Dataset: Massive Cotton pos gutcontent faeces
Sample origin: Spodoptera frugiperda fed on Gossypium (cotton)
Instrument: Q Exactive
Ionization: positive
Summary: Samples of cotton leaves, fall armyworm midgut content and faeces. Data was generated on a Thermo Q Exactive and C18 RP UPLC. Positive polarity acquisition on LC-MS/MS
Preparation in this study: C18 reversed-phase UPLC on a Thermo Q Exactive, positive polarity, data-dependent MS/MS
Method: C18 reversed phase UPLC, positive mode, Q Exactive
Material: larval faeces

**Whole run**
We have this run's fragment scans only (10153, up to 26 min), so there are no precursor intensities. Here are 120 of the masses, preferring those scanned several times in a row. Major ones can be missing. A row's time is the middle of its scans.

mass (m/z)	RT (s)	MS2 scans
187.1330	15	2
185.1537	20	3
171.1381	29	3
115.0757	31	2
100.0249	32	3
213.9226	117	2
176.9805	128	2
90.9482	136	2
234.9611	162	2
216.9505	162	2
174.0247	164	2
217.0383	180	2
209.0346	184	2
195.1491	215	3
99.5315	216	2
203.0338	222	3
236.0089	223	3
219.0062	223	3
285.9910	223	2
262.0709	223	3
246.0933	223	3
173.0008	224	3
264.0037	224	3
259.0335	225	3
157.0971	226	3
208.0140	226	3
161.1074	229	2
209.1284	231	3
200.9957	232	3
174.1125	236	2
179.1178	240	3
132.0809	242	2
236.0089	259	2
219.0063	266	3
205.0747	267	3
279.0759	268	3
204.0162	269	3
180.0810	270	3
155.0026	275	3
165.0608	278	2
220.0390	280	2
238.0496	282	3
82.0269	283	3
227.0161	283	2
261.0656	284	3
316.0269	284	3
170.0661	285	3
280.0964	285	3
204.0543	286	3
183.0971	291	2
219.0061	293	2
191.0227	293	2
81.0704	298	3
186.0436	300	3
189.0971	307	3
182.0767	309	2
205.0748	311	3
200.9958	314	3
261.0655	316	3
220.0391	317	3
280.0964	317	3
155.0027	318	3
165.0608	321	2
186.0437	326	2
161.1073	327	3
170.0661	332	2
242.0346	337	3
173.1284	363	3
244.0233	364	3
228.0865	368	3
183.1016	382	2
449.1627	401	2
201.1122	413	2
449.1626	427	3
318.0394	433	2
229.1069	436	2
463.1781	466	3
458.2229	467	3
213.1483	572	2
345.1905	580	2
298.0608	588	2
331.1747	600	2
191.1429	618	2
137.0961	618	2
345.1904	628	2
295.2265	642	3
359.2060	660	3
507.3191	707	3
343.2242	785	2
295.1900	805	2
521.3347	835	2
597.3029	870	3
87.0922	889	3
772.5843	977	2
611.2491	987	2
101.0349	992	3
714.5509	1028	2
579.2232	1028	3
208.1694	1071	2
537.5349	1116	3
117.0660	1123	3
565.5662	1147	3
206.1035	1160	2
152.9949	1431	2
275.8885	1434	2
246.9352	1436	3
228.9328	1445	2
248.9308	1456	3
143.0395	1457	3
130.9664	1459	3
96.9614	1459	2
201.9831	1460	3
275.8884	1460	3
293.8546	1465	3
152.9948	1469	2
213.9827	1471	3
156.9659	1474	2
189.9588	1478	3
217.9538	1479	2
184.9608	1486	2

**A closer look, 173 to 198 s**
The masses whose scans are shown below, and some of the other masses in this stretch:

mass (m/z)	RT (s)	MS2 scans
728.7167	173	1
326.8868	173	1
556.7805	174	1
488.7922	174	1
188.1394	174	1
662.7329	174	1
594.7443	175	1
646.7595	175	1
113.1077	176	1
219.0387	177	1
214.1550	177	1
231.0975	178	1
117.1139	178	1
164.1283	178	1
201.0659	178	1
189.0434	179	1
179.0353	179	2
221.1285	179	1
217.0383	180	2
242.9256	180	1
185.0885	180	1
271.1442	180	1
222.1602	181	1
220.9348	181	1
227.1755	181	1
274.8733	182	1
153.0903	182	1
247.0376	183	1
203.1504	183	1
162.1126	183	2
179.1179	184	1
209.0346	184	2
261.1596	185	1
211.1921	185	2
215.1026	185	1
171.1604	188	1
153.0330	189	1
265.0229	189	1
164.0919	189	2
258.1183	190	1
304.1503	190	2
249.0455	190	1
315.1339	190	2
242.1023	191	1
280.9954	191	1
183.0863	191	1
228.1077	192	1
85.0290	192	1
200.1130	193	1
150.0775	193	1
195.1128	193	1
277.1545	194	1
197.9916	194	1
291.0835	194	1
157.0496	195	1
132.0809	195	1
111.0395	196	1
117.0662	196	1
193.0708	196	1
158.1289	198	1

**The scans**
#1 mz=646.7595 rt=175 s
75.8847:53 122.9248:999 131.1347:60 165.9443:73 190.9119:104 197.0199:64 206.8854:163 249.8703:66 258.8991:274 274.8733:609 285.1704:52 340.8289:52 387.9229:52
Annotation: Reads as inorganic or metal-containing ion.

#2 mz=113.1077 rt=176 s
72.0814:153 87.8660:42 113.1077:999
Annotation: Composition C6H13N2+; not identified further. May be an in-source fragment.
Fragment ions:
m/z 72.0814 C4H10N+ loss of C2H3N
m/z 113.1077 C6H13N2+ precursor

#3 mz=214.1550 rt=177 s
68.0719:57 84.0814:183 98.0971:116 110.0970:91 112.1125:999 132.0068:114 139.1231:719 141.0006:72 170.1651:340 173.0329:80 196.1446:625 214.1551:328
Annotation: Ion C10H20N3O2+, likely [M+H]+ of C10H19N3O2; structure open.
Fragment ions:
m/z 84.0814 C5H10N+ loss of C5H10N2O2
m/z 98.0971 C6H12N+ loss of C4H8N2O2
m/z 110.0970 C7H12N+ loss of C3H8N2O2
m/z 112.1125 C7H14N+ loss of C3H6N2O2
m/z 139.1231 C8H15N2+ loss of C2H5NO2
m/z 170.1651 C9H20N3+ loss of CO2
m/z 196.1446 C10H18N3O+ loss of H2O
m/z 214.1551 C10H20N3O2+ precursor

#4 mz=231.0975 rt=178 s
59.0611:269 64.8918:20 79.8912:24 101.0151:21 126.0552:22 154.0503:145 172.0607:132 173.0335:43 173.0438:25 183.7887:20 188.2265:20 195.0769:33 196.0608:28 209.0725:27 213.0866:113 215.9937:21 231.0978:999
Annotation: Best ion formula, uncertain: C9H15N2O5+.
Structure candidates for C9H11NO5 [M+NH4]+, most likely first:
cetoniacytone A, CC(=O)NC1=CC(=O)C2(CO)OC2C1O (11%)
not listed (89%)
Fragment ions:
m/z 59.0611 C2H7N2+ loss of C7H8O5
m/z 126.0552 C6H8NO2+ loss of C3H7NO3
m/z 154.0503 C7H8NO3+ loss of C2H7NO2
m/z 172.0607 C7H10NO4+ loss of C2H5NO
m/z 195.0769 C9H11N2O3+ loss of 2 H2O
m/z 196.0608 C9H10NO4+ loss of H2O + NH3
m/z 213.0866 C9H13N2O4+ loss of H2O
m/z 231.0978 C9H15N2O5+ precursor

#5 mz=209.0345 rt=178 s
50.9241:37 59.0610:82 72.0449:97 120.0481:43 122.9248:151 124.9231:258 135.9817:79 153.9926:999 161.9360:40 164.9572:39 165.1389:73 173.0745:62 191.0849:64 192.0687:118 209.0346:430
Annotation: Fragments with one fitting formula: 72.0449 C3H6NO+, 59.0610 C2H7N2+. No formula scored well. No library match.

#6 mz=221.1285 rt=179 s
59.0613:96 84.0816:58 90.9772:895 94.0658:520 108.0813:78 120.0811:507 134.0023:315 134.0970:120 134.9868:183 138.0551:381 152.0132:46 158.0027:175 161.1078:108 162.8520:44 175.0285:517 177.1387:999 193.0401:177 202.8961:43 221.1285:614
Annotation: Best ion formula, uncertain: C12H17N2O2+.
Fragment ions:
m/z 59.0613 C2H7N2+ loss of C10H10O2
m/z 84.0816 C5H10N+ loss of C7H7NO2
m/z 94.0658 C6H8N+ loss of C6H9NO2
m/z 108.0813 C7H10N+ loss of C5H7NO2
m/z 120.0811 C8H10N+ loss of C4H7NO2
m/z 134.0970 C9H12N+ loss of C3H5NO2
m/z 138.0551 C7H8NO2+ loss of C5H9N
m/z 161.1078 C10H13N2+ loss of C2H4O2
m/z 177.1387 C11H17N2+ loss of CO2
m/z 221.1285 C12H17N2O2+ precursor

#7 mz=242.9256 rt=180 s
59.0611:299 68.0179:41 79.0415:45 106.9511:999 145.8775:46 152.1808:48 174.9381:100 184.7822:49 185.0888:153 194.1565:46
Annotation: Likely salt cluster ion: C3H3O6Na3K+.

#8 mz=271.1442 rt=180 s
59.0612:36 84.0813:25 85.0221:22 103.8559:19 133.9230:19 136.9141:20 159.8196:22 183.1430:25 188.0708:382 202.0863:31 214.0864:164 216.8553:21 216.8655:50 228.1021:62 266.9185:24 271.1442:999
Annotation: Composition C16H19N2O2+; not identified further.
Fragment ions:
m/z 59.0612 C2H7N2+
m/z 84.0813 C5H10N+ loss of C11H9NO2
m/z 188.0708 C11H10NO2+ loss of C5H9N
m/z 202.0863 C12H12NO2+ loss of C4H7N
m/z 214.0864 C13H12NO2+ loss of C3H7N
m/z 228.1021 C14H14NO2+ loss of C2H5N
m/z 271.1442 C16H19N2O2+ precursor

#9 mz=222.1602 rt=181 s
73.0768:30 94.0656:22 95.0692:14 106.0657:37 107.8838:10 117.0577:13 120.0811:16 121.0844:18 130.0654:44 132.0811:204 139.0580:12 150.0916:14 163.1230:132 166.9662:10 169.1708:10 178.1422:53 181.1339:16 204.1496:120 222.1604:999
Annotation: Ion C12H20N3O+, likely [M+H]+ of C12H19N3O; structure open.
Fragment ions:
m/z 73.0768 C3H9N2+ loss of C9H11NO
m/z 94.0656 C6H8N+ loss of C6H12N2O
m/z 106.0657 C7H8N+ loss of C5H12N2O
m/z 120.0811 C8H10N+ loss of C4H10N2O
m/z 130.0654 C9H8N+
m/z 132.0811 C9H10N+ loss of C3H10N2O
m/z 150.0916 C9H12NO+ loss of C3H8N2
m/z 163.1230 C10H15N2+ loss of C2H5NO
m/z 181.1339 C10H17N2O+ loss of C2H3N
m/z 204.1496 C12H18N3+ loss of H2O
m/z 222.1604 C12H20N3O+ precursor

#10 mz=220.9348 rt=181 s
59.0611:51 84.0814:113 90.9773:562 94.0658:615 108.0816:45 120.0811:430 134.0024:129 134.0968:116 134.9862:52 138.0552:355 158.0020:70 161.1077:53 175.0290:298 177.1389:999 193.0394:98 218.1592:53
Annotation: No formula scored well. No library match.

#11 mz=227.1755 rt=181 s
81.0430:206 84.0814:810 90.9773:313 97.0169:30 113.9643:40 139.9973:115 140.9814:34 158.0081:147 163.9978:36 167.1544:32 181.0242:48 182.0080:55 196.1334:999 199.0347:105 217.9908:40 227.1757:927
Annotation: Losses from the precursor: CH5N to 196.1334. Fragments with one fitting formula: 84.0814 C5H10N+. No formula scored well. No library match.

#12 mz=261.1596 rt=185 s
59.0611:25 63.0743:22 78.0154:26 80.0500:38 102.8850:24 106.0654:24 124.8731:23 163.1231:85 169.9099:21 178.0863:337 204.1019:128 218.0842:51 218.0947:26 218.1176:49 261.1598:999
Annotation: Best ion formula, uncertain: C15H21N2O2+.
Fragment ions:
m/z 59.0611 C2H7N2+
m/z 80.0500 C5H6N+ loss of C10H15NO2
m/z 106.0654 C7H8N+ loss of C8H13NO2
m/z 163.1231 C10H15N2+ loss of C5H6O2
m/z 178.0863 C10H12NO2+ loss of C5H9N
m/z 204.1019 C12H14NO2+ loss of C3H7N
m/z 218.1176 C13H16NO2+ loss of C2H5N
m/z 261.1598 C15H21N2O2+ precursor

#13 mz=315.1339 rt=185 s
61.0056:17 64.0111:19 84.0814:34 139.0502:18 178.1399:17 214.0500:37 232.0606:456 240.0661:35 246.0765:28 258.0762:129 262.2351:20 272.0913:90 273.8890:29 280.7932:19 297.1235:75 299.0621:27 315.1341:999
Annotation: Best ion formula, uncertain: C17H19N2O4+.
Fragment ions:
m/z 84.0814 C5H10N+
m/z 214.0500 C12H8NO3+ loss of C5H11NO
m/z 232.0606 C12H10NO4+ loss of C5H9N
m/z 240.0661 C14H10NO3+ loss of C3H9NO
m/z 246.0765 C13H12NO4+ loss of C4H7N
m/z 258.0762 C14H12NO4+ loss of C3H7N
m/z 297.1235 C17H17N2O3+ loss of H2O
m/z 315.1341 C17H19N2O4+ precursor

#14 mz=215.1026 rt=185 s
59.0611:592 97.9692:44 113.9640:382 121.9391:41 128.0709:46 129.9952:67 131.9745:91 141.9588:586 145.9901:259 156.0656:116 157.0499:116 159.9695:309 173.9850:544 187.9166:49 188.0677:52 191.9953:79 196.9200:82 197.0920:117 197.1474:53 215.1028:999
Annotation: Best ion formula, uncertain: C9H15N2O4+. This ion alone may not settle the call. Much of the strong signal is not assigned to this ion.

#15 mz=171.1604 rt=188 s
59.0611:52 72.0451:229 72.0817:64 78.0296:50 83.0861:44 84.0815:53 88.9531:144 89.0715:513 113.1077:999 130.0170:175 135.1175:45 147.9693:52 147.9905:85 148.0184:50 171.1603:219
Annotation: Ion C8H19N4+, likely [M+H]+ of C8H18N4; structure open.

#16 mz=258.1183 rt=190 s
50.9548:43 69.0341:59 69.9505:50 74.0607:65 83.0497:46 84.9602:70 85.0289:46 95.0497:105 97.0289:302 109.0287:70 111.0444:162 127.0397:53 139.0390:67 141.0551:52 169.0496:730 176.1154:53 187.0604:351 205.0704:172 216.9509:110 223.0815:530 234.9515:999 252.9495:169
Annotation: Ion C8H20NO8+, likely [M+NH4]+ of C8H16O8; structure open.
Fragment ions:
m/z 69.0341 C4H5O+
m/z 83.0497 C5H7O+
m/z 85.0289 C4H5O2+
m/z 95.0497 C6H7O+
m/z 97.0289 C5H5O2+
m/z 109.0287 C6H5O2+
m/z 111.0444 C6H7O2+
m/z 127.0397 C6H7O3+
m/z 139.0390 C7H7O3+
m/z 141.0551 C7H9O3+
m/z 169.0496 C8H9O4+
m/z 187.0604 C8H11O5+
m/z 205.0704 C8H13O6+ loss of 2 H2O + NH3
m/z 223.0815 C8H15O7+ loss of H2O + NH3

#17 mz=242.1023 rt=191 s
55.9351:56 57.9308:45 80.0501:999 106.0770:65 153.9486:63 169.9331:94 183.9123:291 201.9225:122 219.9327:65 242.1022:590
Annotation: Best ion formula, uncertain: C11H16NO5+.
Fragment ions:
m/z 80.0501 C5H6N+ loss of C6H10O5
m/z 242.1022 C11H16NO5+ precursor

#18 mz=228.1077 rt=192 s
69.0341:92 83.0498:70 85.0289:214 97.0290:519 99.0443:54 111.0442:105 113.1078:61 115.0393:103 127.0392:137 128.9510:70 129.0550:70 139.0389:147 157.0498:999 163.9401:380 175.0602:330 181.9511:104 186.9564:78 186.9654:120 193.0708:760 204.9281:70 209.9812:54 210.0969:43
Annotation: Ion C7H18NO7+, likely [M+NH4]+ of C7H14O7; structure open.
Fragment ions:
m/z 69.0341 C4H5O+
m/z 83.0498 C5H7O+
m/z 85.0289 C4H5O2+
m/z 97.0290 C5H5O2+
m/z 99.0443 C5H7O2+
m/z 111.0442 C6H7O2+
m/z 115.0393 C5H7O3+
m/z 127.0392 C6H7O3+
m/z 129.0550 C6H9O3+
m/z 139.0389 C7H7O3+
m/z 157.0498 C7H9O4+
m/z 175.0602 C7H11O5+ loss of 2 H2O + NH3
m/z 193.0708 C7H13O6+ loss of H2O + NH3
m/z 210.0969 C7H16NO6+ loss of H2O

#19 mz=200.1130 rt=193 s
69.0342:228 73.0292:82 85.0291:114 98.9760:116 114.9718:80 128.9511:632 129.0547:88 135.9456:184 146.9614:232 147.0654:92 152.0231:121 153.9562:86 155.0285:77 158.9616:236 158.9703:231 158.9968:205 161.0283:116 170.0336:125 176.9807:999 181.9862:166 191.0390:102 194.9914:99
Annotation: Best ion formula, uncertain: C6H18NO6+. This ion alone may not settle the call. Much of the strong signal is not assigned to this ion.

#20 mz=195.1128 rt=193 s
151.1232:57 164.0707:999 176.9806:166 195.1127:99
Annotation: Ion C10H15N2O2+, likely [M+H]+ of C10H14N2O2; structure open.
Fragment ions:
m/z 151.1232 C9H15N2+ loss of CO2
m/z 164.0707 C9H10NO2+ loss of CH5N
m/z 195.1127 C10H15N2O2+ precursor

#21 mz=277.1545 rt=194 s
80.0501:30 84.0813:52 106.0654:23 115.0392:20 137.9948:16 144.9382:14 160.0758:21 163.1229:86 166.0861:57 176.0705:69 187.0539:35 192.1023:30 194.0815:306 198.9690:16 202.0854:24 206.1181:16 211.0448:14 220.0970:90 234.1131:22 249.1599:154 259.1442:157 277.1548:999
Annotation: Best ion formula, uncertain: C15H21N2O3+.
Fragment ions:
m/z 80.0501 C5H6N+ loss of C10H15NO3
m/z 84.0813 C5H10N+ loss of C10H11NO3
m/z 106.0654 C7H8N+ loss of C8H13NO3
m/z 115.0392 C5H7O3+ loss of C10H14N2
m/z 160.0758 C10H10NO+ loss of C5H11NO2
m/z 163.1229 C10H15N2+ loss of C5H6O3
m/z 166.0861 C9H12NO2+ loss of C6H9NO
m/z 176.0705 C10H10NO2+ loss of C5H11NO
m/z 192.1023 C11H14NO2+ loss of C4H7NO
m/z 194.0815 C10H12NO3+ loss of C5H9N
m/z 206.1181 C12H16NO2+ loss of C3H5NO
m/z 220.0970 C12H14NO3+ loss of C3H7N
m/z 234.1131 C13H16NO3+ loss of C2H5N
m/z 249.1599 C14H21N2O2+ loss of CO
m/z 259.1442 C15H19N2O2+ loss of H2O
m/z 277.1548 C15H21N2O3+ precursor

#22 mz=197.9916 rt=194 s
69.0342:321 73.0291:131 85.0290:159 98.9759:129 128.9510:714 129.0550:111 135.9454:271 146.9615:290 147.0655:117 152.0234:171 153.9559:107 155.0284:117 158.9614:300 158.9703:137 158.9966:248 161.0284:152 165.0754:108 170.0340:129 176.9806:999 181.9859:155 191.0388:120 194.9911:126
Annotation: No formula scored well. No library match.

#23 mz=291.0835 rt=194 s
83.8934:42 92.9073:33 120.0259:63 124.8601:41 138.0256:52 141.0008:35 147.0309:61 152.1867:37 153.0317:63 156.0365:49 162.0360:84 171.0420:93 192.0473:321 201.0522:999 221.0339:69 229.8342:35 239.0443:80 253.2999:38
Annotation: Best ion formula, uncertain: C13H16NaO6+.
Fragment ions:
m/z 153.0317 C9H6NaO+ loss of C4H10O5
m/z 171.0420 C9H8NaO2+ loss of C4H8O4
m/z 201.0522 C10H10NaO3+ loss of C3H6O3

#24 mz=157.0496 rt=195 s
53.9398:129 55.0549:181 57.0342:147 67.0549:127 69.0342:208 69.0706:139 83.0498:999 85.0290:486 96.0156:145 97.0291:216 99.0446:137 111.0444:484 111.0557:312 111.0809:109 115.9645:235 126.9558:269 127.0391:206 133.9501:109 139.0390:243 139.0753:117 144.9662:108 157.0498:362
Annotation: Composition C7H9O4+; not identified further.
Fragment ions:
m/z 55.0549 C4H7+ loss of C3H2O4
m/z 57.0342 C3H5O+ loss of C4H4O3
m/z 67.0549 C5H7+ loss of C2H2O4
m/z 69.0342 C4H5O+ loss of C3H4O3
m/z 69.0706 C5H9+ loss of C2O4
m/z 83.0498 C5H7O+ loss of C2H2O3
m/z 85.0290 C4H5O2+ loss of C3H4O2
m/z 97.0291 C5H5O2+ loss of C2H4O2
m/z 99.0446 C5H7O2+ loss of C2H2O2
m/z 111.0444 C6H7O2+ loss of CH2O2
m/z 127.0391 C6H7O3+ loss of CH2O
m/z 139.0390 C7H7O3+ loss of H2O
m/z 157.0498 C7H9O4+ precursor

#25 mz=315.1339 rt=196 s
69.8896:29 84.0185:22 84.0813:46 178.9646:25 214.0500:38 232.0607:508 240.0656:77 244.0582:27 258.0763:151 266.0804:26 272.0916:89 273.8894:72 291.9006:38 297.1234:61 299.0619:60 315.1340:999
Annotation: Best ion formula, uncertain: C17H19N2O4+.
Fragment ions:
m/z 84.0813 C5H10N+
m/z 214.0500 C12H8NO3+ loss of C5H11NO
m/z 232.0607 C12H10NO4+ loss of C5H9N
m/z 240.0656 C14H10NO3+ loss of C3H9NO
m/z 258.0763 C14H12NO4+ loss of C3H7N
m/z 272.0916 C15H14NO4+ loss of C2H5N
m/z 297.1234 C17H17N2O3+ loss of H2O
m/z 315.1340 C17H19N2O4+ precursor

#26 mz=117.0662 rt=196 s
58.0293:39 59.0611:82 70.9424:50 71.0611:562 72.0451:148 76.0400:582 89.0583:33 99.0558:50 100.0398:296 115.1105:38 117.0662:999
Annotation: Composition C4H9N2O2+; not identified further. Class: Carboxylic acids and derivatives.
Fragment ions:
m/z 58.0293 C2H4NO+ loss of C2H5NO
m/z 59.0611 C2H7N2+ loss of C2H2O2
m/z 71.0611 C3H7N2+ loss of CH2O2
m/z 72.0451 C3H6NO+ loss of CH3NO
m/z 76.0400 C2H6NO2+ loss of C2H3N
m/z 99.0558 C4H7N2O+ loss of H2O
m/z 100.0398 C4H6NO2+ loss of NH3
m/z 117.0662 C4H9N2O2+ precursor

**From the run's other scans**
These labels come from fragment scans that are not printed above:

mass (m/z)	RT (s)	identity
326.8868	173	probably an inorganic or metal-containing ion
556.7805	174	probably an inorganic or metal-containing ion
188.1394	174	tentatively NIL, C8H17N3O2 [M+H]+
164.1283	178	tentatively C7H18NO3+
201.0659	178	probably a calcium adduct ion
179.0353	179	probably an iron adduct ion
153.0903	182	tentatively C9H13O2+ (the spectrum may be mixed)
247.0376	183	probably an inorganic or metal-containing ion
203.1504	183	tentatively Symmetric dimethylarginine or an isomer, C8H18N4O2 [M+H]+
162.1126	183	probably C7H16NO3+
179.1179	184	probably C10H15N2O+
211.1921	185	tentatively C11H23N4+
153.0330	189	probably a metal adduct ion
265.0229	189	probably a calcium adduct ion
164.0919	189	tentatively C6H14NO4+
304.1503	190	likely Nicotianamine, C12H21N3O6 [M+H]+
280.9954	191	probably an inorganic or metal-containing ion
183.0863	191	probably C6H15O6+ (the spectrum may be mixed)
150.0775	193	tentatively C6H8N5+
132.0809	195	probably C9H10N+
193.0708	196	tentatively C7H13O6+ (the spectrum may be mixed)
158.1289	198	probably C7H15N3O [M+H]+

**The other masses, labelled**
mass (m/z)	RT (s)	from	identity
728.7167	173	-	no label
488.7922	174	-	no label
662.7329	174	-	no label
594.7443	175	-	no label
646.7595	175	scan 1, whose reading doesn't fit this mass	no label
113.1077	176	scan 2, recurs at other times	probably C6H13N2+ (perhaps background, or a peak's tail)
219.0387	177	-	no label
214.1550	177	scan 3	probably C10H19N3O2 [M+H]+
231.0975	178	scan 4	tentatively C9H15N2O5+
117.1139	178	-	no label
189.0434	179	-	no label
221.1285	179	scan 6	tentatively C12H17N2O2+
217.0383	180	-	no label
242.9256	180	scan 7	probably a salt cluster ion
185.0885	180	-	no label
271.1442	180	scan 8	C16H19N2O2+
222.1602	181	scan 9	probably C12H19N3O [M+H]+
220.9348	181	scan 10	no label
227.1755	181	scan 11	no label
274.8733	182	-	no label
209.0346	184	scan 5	no label
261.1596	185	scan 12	tentatively C15H21N2O2+
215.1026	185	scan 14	tentatively C9H15N2O4+ (the spectrum may be mixed)
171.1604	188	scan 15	probably C8H18N4 [M+H]+
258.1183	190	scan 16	probably C8H16O8 [M+NH4]+
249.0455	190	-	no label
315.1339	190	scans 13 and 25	tentatively C17H19N2O4+
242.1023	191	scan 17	tentatively C11H16NO5+
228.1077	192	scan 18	probably C7H14O7 [M+NH4]+
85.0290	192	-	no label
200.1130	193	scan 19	tentatively C6H18NO6+ (the spectrum may be mixed)
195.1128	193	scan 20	probably C10H14N2O2 [M+H]+
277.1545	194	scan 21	tentatively C15H21N2O3+
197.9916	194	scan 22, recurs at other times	no label (perhaps background, or a peak's tail)
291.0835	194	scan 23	tentatively C13H16NaO6+
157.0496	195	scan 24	C7H9O4+
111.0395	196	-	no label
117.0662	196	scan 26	C4H9N2O2+